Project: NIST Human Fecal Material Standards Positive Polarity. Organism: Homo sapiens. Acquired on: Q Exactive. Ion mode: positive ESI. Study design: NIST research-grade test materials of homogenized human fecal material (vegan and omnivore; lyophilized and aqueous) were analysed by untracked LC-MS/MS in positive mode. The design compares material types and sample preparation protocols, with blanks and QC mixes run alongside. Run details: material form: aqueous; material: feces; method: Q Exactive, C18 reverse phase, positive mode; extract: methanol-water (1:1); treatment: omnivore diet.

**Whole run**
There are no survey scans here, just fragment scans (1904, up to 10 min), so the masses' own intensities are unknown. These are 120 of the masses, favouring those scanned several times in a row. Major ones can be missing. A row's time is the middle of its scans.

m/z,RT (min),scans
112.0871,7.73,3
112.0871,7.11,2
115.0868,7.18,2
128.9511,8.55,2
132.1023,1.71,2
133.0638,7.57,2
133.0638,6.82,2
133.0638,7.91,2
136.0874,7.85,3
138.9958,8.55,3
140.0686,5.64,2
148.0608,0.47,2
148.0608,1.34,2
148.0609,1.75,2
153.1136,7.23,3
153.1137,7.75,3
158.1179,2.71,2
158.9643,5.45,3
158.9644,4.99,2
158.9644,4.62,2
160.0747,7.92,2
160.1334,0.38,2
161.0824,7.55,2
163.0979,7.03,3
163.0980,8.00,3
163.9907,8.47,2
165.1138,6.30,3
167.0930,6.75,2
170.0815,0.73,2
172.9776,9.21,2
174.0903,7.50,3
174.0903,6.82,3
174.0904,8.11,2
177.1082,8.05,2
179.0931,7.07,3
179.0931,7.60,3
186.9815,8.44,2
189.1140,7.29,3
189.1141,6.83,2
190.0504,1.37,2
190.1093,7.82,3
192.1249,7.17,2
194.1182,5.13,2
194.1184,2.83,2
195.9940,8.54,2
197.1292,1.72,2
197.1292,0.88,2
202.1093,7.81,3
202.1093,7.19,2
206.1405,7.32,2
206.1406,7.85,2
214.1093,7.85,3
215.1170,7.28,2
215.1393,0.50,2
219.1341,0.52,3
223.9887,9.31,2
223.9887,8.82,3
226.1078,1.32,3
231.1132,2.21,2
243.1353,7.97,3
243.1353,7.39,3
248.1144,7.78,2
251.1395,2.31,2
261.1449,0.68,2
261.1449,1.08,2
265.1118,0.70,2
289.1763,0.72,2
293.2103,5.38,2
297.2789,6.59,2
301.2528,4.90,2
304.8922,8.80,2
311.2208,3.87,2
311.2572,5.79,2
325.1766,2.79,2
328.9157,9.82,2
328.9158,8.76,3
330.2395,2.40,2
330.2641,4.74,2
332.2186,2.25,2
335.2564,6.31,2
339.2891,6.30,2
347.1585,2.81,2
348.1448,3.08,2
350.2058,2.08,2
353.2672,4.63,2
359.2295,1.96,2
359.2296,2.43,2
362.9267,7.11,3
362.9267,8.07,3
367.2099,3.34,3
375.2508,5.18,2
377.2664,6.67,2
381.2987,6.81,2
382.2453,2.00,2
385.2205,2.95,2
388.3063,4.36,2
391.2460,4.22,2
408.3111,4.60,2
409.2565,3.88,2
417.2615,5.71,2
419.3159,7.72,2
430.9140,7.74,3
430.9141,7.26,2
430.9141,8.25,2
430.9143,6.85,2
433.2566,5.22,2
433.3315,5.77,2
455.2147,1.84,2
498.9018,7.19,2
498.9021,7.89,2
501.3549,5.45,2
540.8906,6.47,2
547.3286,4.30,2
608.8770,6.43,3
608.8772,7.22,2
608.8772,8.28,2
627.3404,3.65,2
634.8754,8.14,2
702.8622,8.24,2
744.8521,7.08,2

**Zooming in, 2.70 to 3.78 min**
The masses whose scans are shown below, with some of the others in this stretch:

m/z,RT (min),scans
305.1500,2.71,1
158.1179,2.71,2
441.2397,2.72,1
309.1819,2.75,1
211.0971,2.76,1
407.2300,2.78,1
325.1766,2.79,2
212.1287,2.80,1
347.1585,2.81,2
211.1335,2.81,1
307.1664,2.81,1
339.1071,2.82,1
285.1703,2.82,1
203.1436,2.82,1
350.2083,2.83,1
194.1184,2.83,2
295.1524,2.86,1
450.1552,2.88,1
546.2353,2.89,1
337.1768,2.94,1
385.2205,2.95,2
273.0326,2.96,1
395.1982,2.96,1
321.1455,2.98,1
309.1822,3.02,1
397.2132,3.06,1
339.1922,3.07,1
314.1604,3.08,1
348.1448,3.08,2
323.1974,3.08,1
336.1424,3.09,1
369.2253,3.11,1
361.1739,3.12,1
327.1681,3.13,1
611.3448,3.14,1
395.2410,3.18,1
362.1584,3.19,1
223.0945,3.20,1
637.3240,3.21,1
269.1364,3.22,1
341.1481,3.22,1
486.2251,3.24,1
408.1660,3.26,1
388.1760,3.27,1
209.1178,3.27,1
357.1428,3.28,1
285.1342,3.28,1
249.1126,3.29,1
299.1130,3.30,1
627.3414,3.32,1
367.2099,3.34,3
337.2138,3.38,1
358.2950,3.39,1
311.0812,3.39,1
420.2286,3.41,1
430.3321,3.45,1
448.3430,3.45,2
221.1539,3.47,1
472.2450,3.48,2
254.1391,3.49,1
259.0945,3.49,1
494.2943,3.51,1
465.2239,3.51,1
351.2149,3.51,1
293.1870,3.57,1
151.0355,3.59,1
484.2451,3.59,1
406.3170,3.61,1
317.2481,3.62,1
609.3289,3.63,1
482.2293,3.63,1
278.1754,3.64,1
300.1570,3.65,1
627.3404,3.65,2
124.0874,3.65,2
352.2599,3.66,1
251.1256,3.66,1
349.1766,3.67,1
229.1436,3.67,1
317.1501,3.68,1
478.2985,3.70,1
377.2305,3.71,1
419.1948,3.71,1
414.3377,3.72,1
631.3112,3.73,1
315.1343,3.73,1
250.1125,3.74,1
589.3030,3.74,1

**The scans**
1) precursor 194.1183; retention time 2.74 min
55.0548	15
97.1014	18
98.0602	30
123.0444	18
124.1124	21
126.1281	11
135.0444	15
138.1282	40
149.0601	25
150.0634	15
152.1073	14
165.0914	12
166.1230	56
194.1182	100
Best ion formula, uncertain: C11H16NO2+.
Peak formulas, by exact mass: 55.0548 = C4H7+; 97.1014 = C7H13+ (loss of C4H3NO2); 98.0602 = C5H8NO+ (loss of C6H8O); 123.0444 = C7H7O2+ (loss of C4H9N); 124.1124 = C8H14N+ (loss of C3H2O2); 135.0444 = C8H7O2+ (loss of C3H9N); 138.1282 = C9H16N+ (loss of C2O2); 149.0601 = C9H9O2+ (loss of C2H7N); 152.1073 = C9H14NO+ (loss of C2H2O); 165.0914 = C10H13O2+ (loss of CH3N); 166.1230 = C10H16NO+ (loss of CO); 194.1182 = C11H16NO2+ (precursor)

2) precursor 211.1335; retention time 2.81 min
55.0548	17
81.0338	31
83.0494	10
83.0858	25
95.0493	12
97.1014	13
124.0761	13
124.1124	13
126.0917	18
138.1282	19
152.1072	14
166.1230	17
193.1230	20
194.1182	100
Ion C12H19O3+, likely [M+H]+ of C12H18O3; structure open. Some main peaks are unassigned, so the spectrum may be mixed.

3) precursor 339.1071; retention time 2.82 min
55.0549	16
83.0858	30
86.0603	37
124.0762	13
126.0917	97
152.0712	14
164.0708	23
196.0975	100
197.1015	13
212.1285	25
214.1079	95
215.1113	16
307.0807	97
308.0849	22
Ion C15H16N4NaO4+, likely [M+Na]+ of C15H16N4O4; structure open. Likely class: Pteridines and derivatives. This ion alone may not settle the call.
Peak formulas, by exact mass: 55.0549 = C4H7+; 83.0858 = C6H11+; 86.0603 = C4H8NO+; 124.0762 = C7H10NO+; 126.0917 = C7H12NO+; 152.0712 = C8H10NO2+; 164.0708 = C9H10NO2+; 196.0975 = C10H14NO3+; 307.0807 = C14H12N4NaO3+ (loss of CH4O)

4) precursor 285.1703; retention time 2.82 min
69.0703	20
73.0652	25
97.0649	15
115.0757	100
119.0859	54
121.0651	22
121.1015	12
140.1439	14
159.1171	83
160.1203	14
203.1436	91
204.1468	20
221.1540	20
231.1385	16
Ion formula C15H25O5+; adduct and structure open.
Peak formulas, by exact mass: 69.0703 = C5H9+; 73.0652 = C4H9O+; 97.0649 = C6H9O+; 115.0757 = C6H11O2+; 119.0859 = C9H11+; 121.0651 = C8H9O+; 121.1015 = C9H13+; 159.1171 = C12H15+; 203.1436 = C14H19O+; 221.1540 = C14H21O2+ (loss of CH2O2 + H2O); 231.1385 = C15H19O2+ (loss of 3 H2O)

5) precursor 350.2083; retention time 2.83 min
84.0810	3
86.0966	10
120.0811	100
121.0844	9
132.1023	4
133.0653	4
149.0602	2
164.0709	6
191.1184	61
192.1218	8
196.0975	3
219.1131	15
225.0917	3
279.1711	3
Tentatively Ala-Phe-Ile, CCC(C)C(NC(=O)C(Cc1ccccc1)NC(=O)C(C)N)C(=O)O or a related isomer (C18H27N3O4, [M+H]+).
Peak formulas, by exact mass: 86.0966 = C5H12N+; 120.0811 = C8H10N+; 133.0653 = C9H9O+; 164.0709 = C9H10NO2+; 191.1184 = C11H15N2O+; 219.1131 = C12H15N2O2+

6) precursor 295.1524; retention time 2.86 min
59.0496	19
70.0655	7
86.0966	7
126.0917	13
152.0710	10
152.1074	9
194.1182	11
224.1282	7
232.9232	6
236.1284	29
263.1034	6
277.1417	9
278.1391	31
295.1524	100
Losses from the precursor: H2O to 277.1417. Fragments with one fitting formula: 152.1074 C9H14NO+, 126.0917 C7H12NO+, 86.0966 C5H12N+, 70.0655 C4H8N+, 59.0496 C3H7O+.

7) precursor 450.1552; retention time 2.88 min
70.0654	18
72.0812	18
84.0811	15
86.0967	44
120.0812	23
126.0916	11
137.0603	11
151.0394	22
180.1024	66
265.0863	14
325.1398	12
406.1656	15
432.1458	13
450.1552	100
Ion C25H24NO7+, likely [M+H]+ of C25H23NO7; structure open.
Peak formulas, by exact mass: 70.0654 = C4H8N+; 72.0812 = C4H10N+; 84.0811 = C5H10N+; 86.0967 = C5H12N+; 120.0812 = C8H10N+; 126.0916 = C7H12NO+; 137.0603 = C8H9O2+; 151.0394 = C8H7O3+; 180.1024 = C10H14NO2+; 265.0863 = C17H13O3+; 406.1656 = C24H24NO5+ (loss of CO2); 432.1458 = C25H22NO6+ (loss of H2O); 450.1552 = C25H24NO7+ (precursor)

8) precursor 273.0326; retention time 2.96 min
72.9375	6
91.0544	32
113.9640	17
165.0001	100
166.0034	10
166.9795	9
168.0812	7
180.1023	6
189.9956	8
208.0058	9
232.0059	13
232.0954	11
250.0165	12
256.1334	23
Probably not a sample metabolite as such: iron adduct ion, FeC12H13N2O2+.

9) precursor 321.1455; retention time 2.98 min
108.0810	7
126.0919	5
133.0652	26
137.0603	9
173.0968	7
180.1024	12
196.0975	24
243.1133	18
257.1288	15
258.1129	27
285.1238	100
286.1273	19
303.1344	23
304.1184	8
Best ion formula, uncertain: C16H21N2O5+.
Peak formulas, by exact mass: 108.0810 = C7H10N+; 126.0919 = C7H12NO+; 133.0652 = C9H9O+; 137.0603 = C8H9O2+; 173.0968 = C12H13O+; 180.1024 = C10H14NO2+; 196.0975 = C10H14NO3+; 243.1133 = C14H15N2O2+ (loss of C2H6O3); 257.1288 = C15H17N2O2+ (loss of CH2O2 + H2O); 258.1129 = C15H16NO3+ (loss of CH5NO2); 285.1238 = C16H17N2O3+ (loss of 2 H2O); 303.1344 = C16H19N2O4+ (loss of H2O); 304.1184 = C16H18NO5+ (loss of NH3)

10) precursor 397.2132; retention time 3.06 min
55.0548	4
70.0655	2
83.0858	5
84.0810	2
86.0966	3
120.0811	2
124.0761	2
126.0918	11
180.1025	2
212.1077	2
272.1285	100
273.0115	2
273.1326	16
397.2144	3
Ion formula C23H29N2O4+; adduct and structure open.
Peak formulas, by exact mass: 55.0548 = C4H7+; 83.0858 = C6H11+; 126.0918 = C7H12NO+; 272.1285 = C16H18NO3+; 397.2144 = C23H29N2O4+ (precursor)

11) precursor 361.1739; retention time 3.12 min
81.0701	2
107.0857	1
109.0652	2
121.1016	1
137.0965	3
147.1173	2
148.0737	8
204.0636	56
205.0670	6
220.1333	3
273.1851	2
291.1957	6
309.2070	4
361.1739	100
Ion formula C17H26N2NaO5+; adduct and structure open. This ion alone may not settle the call.
Peak formulas, by exact mass: 81.0701 = C6H9+; 137.0965 = C9H13O+; 148.0737 = C7H11NNaO+; 204.0636 = C9H11NNaO3+; 220.1333 = C13H18NO2+; 361.1739 = C17H26N2NaO5+ (precursor)

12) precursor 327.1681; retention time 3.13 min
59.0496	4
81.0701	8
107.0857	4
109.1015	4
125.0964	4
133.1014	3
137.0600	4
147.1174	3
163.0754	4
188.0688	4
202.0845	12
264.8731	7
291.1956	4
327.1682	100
Ion formula C17H24N2NaO3+; adduct and structure open. This ion alone may not settle the call.
Peak formulas, by exact mass: 59.0496 = C3H7O+; 81.0701 = C6H9+; 107.0857 = C8H11+; 109.1015 = C8H13+; 125.0964 = C8H13O+; 133.1014 = C10H13+; 137.0600 = C8H9O2+; 147.1174 = C11H15+; 163.0754 = C10H11O2+; 188.0688 = C9H11NNaO2+; 202.0845 = C10H13NNaO2+; 327.1682 = C17H24N2NaO3+ (precursor)

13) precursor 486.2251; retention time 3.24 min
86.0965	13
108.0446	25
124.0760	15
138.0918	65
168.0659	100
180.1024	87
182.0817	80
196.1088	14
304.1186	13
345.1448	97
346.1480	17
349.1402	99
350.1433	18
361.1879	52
Fragments with one fitting formula: 168.0659 C8H10NO3+, 138.0918 C8H12NO+, 124.0760 C7H10NO+, 108.0446 C6H6NO+, 86.0965 C5H12N+.

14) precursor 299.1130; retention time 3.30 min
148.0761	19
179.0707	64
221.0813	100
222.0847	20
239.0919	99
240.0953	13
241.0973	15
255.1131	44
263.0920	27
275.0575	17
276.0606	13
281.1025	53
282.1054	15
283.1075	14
Ion C14H19O7+, likely [M+H]+ of C14H18O7; structure open.
Peak formulas, by exact mass: 179.0707 = C10H11O3+; 221.0813 = C12H13O4+ (loss of C2H6O3); 239.0919 = C12H15O5+ (loss of C2H4O2); 263.0920 = C14H15O5+ (loss of 2 H2O); 281.1025 = C14H17O6+ (loss of H2O)

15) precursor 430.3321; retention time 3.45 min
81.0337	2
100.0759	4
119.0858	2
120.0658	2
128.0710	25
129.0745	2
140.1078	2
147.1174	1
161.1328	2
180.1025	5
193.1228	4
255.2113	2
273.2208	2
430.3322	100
Ion formula C27H44NO3+; adduct and structure open.
Peak formulas, by exact mass: 81.0337 = C5H5O+; 100.0759 = C5H10NO+; 119.0858 = C9H11+; 120.0658 = C4H10NO3+; 128.0710 = C6H10NO2+; 140.1078 = C8H14NO+; 147.1174 = C11H15+; 161.1328 = C12H17+; 180.1025 = C10H14NO2+; 193.1228 = C12H17O2+; 255.2113 = C19H27+; 273.2208 = C19H29O+; 430.3322 = C27H44NO3+ (precursor)

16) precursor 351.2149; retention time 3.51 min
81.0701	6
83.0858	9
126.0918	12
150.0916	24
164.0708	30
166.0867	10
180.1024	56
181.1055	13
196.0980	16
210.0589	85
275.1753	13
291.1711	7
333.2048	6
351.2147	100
Best ion formula, uncertain: C18H32NaO5+. This spectrum alone may not be enough to confirm it. Some main peaks are unassigned, so the spectrum may be mixed.

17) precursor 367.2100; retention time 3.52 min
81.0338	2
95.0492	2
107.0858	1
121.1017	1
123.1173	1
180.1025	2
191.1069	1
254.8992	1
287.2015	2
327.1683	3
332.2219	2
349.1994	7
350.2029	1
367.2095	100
Best ion formula, uncertain: C18H32NaO6+.
Peak formulas, by exact mass: 81.0338 = C5H5O+; 95.0492 = C6H7O+; 107.0858 = C8H11+; 121.1017 = C9H13+; 123.1173 = C9H15+; 191.1069 = C12H15O2+; 349.1994 = C18H30NaO5+ (loss of H2O); 367.2095 = C18H32NaO6+ (precursor)

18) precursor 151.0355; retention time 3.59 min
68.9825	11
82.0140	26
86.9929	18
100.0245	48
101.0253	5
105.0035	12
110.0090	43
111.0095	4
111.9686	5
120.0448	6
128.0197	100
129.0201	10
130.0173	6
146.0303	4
Probably not a sample metabolite as such: magnesium adduct ion, MgC5H7N2O2+.

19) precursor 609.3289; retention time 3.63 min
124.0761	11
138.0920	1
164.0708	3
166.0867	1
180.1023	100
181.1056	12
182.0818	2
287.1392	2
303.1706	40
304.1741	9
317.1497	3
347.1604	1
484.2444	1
Best ion formula, uncertain: C33H45N4O7+.
Peak formulas, by exact mass: 124.0761 = C7H10NO+; 180.1023 = C10H14NO2+; 303.1706 = C17H23N2O3+

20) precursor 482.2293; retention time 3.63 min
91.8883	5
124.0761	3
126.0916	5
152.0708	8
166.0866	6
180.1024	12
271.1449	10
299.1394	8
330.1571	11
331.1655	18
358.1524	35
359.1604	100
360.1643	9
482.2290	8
Ion C26H32N3O6+, likely [M+H]+ of C26H31N3O6; structure open. Likely class: Tetrapyrroles and derivatives.
Peak formulas, by exact mass: 126.0916 = C7H12NO+; 152.0708 = C8H10NO2+; 166.0866 = C9H12NO2+; 180.1024 = C10H14NO2+; 271.1449 = C16H19N2O2+; 299.1394 = C17H19N2O3+; 330.1571 = C18H22N2O4+•; 331.1655 = C18H23N2O4+; 358.1524 = C19H22N2O5+•; 359.1604 = C19H23N2O5+; 482.2290 = C26H32N3O6+ (precursor)

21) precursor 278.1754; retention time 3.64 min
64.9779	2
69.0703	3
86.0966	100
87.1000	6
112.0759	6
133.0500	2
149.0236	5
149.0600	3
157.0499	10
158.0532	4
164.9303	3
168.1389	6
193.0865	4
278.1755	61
Likely O=C(CCCCc1ccc(O)c(O)c1)N1CCCCC1 (C16H23NO3, [M+H]+).
Peak formulas, by exact mass: 86.0966 = C5H12N+ (piece *N1CCCCC1); 112.0759 = C6H10NO+ (piece *C(=O)N1CCCCC1); 149.0236 = C8H5O3+; 168.1389 = C10H18NO+ (piece *CCCCC(=O)N1CCCCC1); 278.1755 = C16H24NO3+ (precursor)
Chance of each structure for C16H23NO3 [M+H]+: O=C(CCCCc1ccc(O)c(O)c1)N1CCCCC1: 79%; other: 21%

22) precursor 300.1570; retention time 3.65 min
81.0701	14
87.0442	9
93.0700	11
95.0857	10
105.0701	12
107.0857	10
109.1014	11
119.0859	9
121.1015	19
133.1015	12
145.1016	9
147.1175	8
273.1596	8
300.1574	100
Comes out with scan 21, and together they fit one molecule, C16H23NO3, as [M+H]+ there and [M+Na]+ here. Likely O=C(CCCCc1ccc(O)c(O)c1)N1CCCCC1 (C16H23NO3, [M+Na]+). Likely class: Piperidines. This ion alone may not settle the call.
Peak formulas, by exact mass: 81.0701 = C6H9+; 87.0442 = C4H7O2+; 93.0700 = C7H9+; 95.0857 = C7H11+; 105.0701 = C8H9+; 107.0857 = C8H11+; 109.1014 = C8H13+; 119.0859 = C9H11+; 121.1015 = C9H13+; 133.1015 = C10H13+; 145.1016 = C11H13+; 147.1175 = C11H15+; 300.1574 = C16H23NNaO3+ (precursor)

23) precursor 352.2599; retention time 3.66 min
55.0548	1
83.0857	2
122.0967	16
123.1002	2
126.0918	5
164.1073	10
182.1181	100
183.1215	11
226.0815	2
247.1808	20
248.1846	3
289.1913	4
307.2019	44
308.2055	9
Best ion formula, uncertain: C19H34N3O3+.
Peak formulas, by exact mass: 122.0967 = C8H12N+; 126.0918 = C7H12NO+; 164.1073 = C10H14NO+; 182.1181 = C10H16NO2+; 247.1808 = C15H23N2O+; 289.1913 = C17H25N2O2+; 307.2019 = C17H27N2O3+ (loss of C2H7N)

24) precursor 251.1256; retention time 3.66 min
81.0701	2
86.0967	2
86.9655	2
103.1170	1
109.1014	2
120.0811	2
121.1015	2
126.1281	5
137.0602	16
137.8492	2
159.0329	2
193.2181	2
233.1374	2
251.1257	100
Fragments with one fitting formula: 121.1015 C9H13+, 120.0811 C8H10N+, 109.1014 C8H13+, 86.0967 C5H12N+, 81.0701 C6H9+.

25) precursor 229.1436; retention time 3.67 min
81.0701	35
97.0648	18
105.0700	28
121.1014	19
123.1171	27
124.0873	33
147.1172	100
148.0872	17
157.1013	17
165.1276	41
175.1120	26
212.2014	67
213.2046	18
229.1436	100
Losses from the precursor: 3 H2O to 175.1120, CH2O2 + H2O to 165.1276. Fragments with one fitting formula: 165.1276 C11H17O+, 148.0872 C8H10N3+, 124.0873 C6H10N3+, 123.1171 C9H15+, 121.1014 C9H13+, 97.0648 C6H9O+, 81.0701 C6H9+.

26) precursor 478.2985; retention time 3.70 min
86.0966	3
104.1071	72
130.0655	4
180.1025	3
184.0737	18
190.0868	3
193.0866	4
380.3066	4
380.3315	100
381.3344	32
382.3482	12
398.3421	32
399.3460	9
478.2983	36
Losses from the precursor: SO3 to 398.3421. Fragments with one fitting formula: 104.1071 C5H14NO+.

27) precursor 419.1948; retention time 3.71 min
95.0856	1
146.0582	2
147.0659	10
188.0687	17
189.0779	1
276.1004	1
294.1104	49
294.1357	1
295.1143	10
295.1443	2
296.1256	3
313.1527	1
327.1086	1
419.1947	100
Best ion formula, uncertain: C23H28N2NaO4+.
Peak formulas, by exact mass: 146.0582 = C7H9NNaO+; 147.0659 = C6H11O4+; 188.0687 = C9H11NNaO2+; 294.1104 = C16H17NNaO3+; 296.1256 = C16H19NNaO3+; 419.1947 = C23H28N2NaO4+ (precursor)

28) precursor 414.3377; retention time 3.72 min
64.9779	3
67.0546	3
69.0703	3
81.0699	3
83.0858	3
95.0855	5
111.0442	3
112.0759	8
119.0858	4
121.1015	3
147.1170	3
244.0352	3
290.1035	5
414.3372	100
Best ion formula, uncertain: C27H44NO2+.
Peak formulas, by exact mass: 67.0546 = C5H7+; 69.0703 = C5H9+; 81.0699 = C6H9+; 83.0858 = C6H11+; 95.0855 = C7H11+; 111.0442 = C6H7O2+; 112.0759 = C6H10NO+; 119.0858 = C9H11+; 121.1015 = C9H13+; 147.1170 = C11H15+; 414.3372 = C27H44NO2+ (precursor)

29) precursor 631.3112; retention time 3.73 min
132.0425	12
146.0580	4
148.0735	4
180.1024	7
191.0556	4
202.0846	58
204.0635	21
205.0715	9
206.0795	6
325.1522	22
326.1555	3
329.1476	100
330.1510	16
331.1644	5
Best ion formula, uncertain: C33H44N4NaO7+.
Peak formulas, by exact mass: 132.0425 = C6H7NNaO+; 146.0580 = C7H9NNaO+; 148.0735 = C7H11NNaO+; 180.1024 = C10H14NO2+; 202.0846 = C10H13NNaO2+; 204.0635 = C9H11NNaO3+; 206.0795 = C9H13NNaO3+; 329.1476 = C16H22N2NaO4+; 331.1644 = C16H24N2NaO4+
Chance of each structure for C33H44N4O7 [M+Na]+: CCC1=C(C)C(Cc2[nH]c(Cc3[nH]c(CC4NC(=O)C(C)=C4CCO)c(C)c3CCC(=O)O)c(CCC(=O)O)c2C)NC1=O: 25%; other: 75%

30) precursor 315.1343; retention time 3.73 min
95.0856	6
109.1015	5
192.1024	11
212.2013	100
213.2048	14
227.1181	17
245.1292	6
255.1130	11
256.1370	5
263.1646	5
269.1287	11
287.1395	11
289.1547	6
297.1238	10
Best ion formula, uncertain: C17H19N2O4+. This spectrum alone may not be enough to confirm it. Some main peaks are unassigned, so the spectrum may be mixed.

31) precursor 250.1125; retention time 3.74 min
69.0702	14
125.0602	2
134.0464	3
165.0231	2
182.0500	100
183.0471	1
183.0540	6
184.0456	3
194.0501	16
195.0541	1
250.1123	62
[M+H]+ of C11H15N5S; best candidate, uncertain: N-(3-methylbut-2-enyl)-2-methylsulfanyl-7H-purin-6-amine, CSc1nc(NCC=C(C)C)c2[nH]cnc2n1.
Peak formulas, by exact mass: 69.0702 = C5H9+; 182.0500 = C6H8N5S+ (loss of C5H8); 194.0501 = C7H8N5S+ (loss of C4H8); 250.1123 = C11H16N5S+ (precursor)
Chance of each structure for C11H15N5S [M+H]+: N-(3-methylbut-2-enyl)-2-methylsulfanyl-7H-purin-6-amine, CSc1nc(NCC=C(C)C)c2[nH]cnc2n1: 62%; other: 38%

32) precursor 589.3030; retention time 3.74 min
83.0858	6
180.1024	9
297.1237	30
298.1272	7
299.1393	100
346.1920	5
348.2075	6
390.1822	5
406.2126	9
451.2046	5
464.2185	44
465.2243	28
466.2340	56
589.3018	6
Ion C33H41N4O6+, likely [M+H]+ of C33H40N4O6; structure open. Likely class: Tetrapyrroles and derivatives.
Peak formulas, by exact mass: 83.0858 = C6H11+; 180.1024 = C10H14NO2+; 297.1237 = C17H17N2O3+; 299.1393 = C17H19N2O3+; 346.1920 = C22H24N3O+; 348.2075 = C22H26N3O+; 390.1822 = C23H24N3O3+; 406.2126 = C24H28N3O3+; 464.2185 = C26H30N3O5+; 466.2340 = C26H32N3O5+; 589.3018 = C33H41N4O6+ (precursor)

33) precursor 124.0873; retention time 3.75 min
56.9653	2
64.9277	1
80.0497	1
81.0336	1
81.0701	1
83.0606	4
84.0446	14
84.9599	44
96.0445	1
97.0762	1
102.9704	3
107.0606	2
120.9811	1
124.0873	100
Ion formula C6H10N3+; adduct and structure open. Possibly formed in the source.

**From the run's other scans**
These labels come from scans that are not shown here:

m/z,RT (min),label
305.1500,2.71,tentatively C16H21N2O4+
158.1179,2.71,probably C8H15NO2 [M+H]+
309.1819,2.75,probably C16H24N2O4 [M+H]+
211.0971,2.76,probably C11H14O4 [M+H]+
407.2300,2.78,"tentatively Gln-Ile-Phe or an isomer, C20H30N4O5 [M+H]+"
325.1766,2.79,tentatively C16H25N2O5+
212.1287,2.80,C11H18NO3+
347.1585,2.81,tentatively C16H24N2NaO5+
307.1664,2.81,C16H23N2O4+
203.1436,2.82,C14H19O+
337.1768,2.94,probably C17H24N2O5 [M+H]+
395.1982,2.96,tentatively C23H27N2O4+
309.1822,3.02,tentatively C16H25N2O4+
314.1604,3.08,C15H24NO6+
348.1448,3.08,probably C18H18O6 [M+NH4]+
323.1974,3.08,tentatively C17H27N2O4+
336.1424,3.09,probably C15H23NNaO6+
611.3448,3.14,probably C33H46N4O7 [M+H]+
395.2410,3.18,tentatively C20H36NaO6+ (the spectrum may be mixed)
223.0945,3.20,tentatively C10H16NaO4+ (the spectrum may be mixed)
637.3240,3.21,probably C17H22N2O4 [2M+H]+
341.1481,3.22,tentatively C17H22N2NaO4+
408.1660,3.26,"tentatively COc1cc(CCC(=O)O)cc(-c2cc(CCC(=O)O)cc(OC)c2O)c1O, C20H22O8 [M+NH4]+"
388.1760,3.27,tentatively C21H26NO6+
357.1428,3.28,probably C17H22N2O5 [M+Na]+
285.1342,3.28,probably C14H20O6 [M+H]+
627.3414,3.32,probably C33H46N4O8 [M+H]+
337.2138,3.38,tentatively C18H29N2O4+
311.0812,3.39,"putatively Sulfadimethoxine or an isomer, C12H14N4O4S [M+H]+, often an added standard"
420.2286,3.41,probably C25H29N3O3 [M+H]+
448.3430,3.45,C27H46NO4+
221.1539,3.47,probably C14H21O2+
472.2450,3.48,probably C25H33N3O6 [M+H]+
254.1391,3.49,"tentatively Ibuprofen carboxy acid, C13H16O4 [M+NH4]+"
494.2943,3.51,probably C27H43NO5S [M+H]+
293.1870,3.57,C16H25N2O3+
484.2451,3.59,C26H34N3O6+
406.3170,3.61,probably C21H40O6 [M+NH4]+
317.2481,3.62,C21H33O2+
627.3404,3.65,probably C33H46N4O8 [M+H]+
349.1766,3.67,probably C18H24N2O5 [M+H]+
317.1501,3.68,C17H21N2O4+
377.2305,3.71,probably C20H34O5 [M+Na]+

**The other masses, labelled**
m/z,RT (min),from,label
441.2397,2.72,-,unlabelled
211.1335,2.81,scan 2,probably C12H18O3 [M+H]+ (the spectrum may be mixed)
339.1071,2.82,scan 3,probably C15H16N4O4 [M+Na]+
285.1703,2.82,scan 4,C15H25O5+
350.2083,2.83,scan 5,"tentatively Ala-Phe-Ile or an isomer, C18H27N3O4 [M+H]+"
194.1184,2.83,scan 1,tentatively C11H16NO2+
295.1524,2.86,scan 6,unlabelled
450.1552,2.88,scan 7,probably C25H23NO7 [M+H]+
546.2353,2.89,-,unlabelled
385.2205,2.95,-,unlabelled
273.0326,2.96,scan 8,probably an iron adduct ion
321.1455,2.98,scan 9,tentatively C16H21N2O5+
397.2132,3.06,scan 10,C23H29N2O4+
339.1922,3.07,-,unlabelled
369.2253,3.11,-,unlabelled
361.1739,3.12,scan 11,probably C17H26N2NaO5+
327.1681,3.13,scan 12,probably C17H24N2NaO3+
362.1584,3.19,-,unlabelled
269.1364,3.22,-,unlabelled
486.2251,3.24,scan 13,unlabelled
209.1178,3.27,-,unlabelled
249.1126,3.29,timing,probably [M+H-2H2O]+ of the molecule that gives 285.1342 (C14H20O6)
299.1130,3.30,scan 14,probably C14H18O7 [M+H]+
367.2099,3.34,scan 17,tentatively C18H32NaO6+
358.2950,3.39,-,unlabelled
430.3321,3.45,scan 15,C27H44NO3+
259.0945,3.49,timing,probably [M+Na]+ of the molecule that gives 254.1391 (tentatively Ibuprofen carboxy acid)
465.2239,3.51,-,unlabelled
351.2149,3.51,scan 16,tentatively C18H32NaO5+ (the spectrum may be mixed)
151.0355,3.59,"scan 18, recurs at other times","probably a magnesium adduct ion (perhaps background, or a peak's tail)"
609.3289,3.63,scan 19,tentatively C33H45N4O7+
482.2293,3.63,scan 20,probably C26H31N3O6 [M+H]+
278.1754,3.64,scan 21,"likely O=C(CCCCc1ccc(O)c(O)c1)N1CCCCC1, C16H23NO3 [M+H]+"
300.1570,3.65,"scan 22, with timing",probably [M+Na]+ of the molecule that gives 278.1754 (likely O=C(CCCCc1ccc(O)c(O)c1)N1CCCCC1)
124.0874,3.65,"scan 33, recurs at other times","probably C6H10N3+ (perhaps background, or a peak's tail)"
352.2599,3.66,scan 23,tentatively C19H34N3O3+
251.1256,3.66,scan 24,unlabelled
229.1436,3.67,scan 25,unlabelled
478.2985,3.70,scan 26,unlabelled
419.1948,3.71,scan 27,tentatively C23H28N2NaO4+
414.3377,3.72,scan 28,tentatively C27H44NO2+
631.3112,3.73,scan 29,tentatively C33H44N4NaO7+
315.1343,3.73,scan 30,tentatively C17H19N2O4+ (the spectrum may be mixed)
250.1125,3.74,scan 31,"tentatively N-(3-methylbut-2-enyl)-2-methylsulfanyl-7H-purin-6-amine, C11H15N5S [M+H]+"
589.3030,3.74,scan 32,probably C33H40N4O6 [M+H]+

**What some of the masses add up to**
- At 3.28 min, 2 masses probably come from one molecule, C14H20O6: 285.1342 [M+H]+ and 249.1126 [M+H-2H2O]+.
- At 3.49 min, 2 masses probably come from one molecule, tentatively Ibuprofen carboxy acid (C13H16O4): 254.1391 [M+NH4]+ and 259.0945 [M+Na]+.
- At 3.64 min, 2 masses probably come from one molecule, likely O=C(CCCCc1ccc(O)c(O)c1)N1CCCCC1 (C16H23NO3): 278.1754 [M+H]+ and 300.1570 [M+Na]+.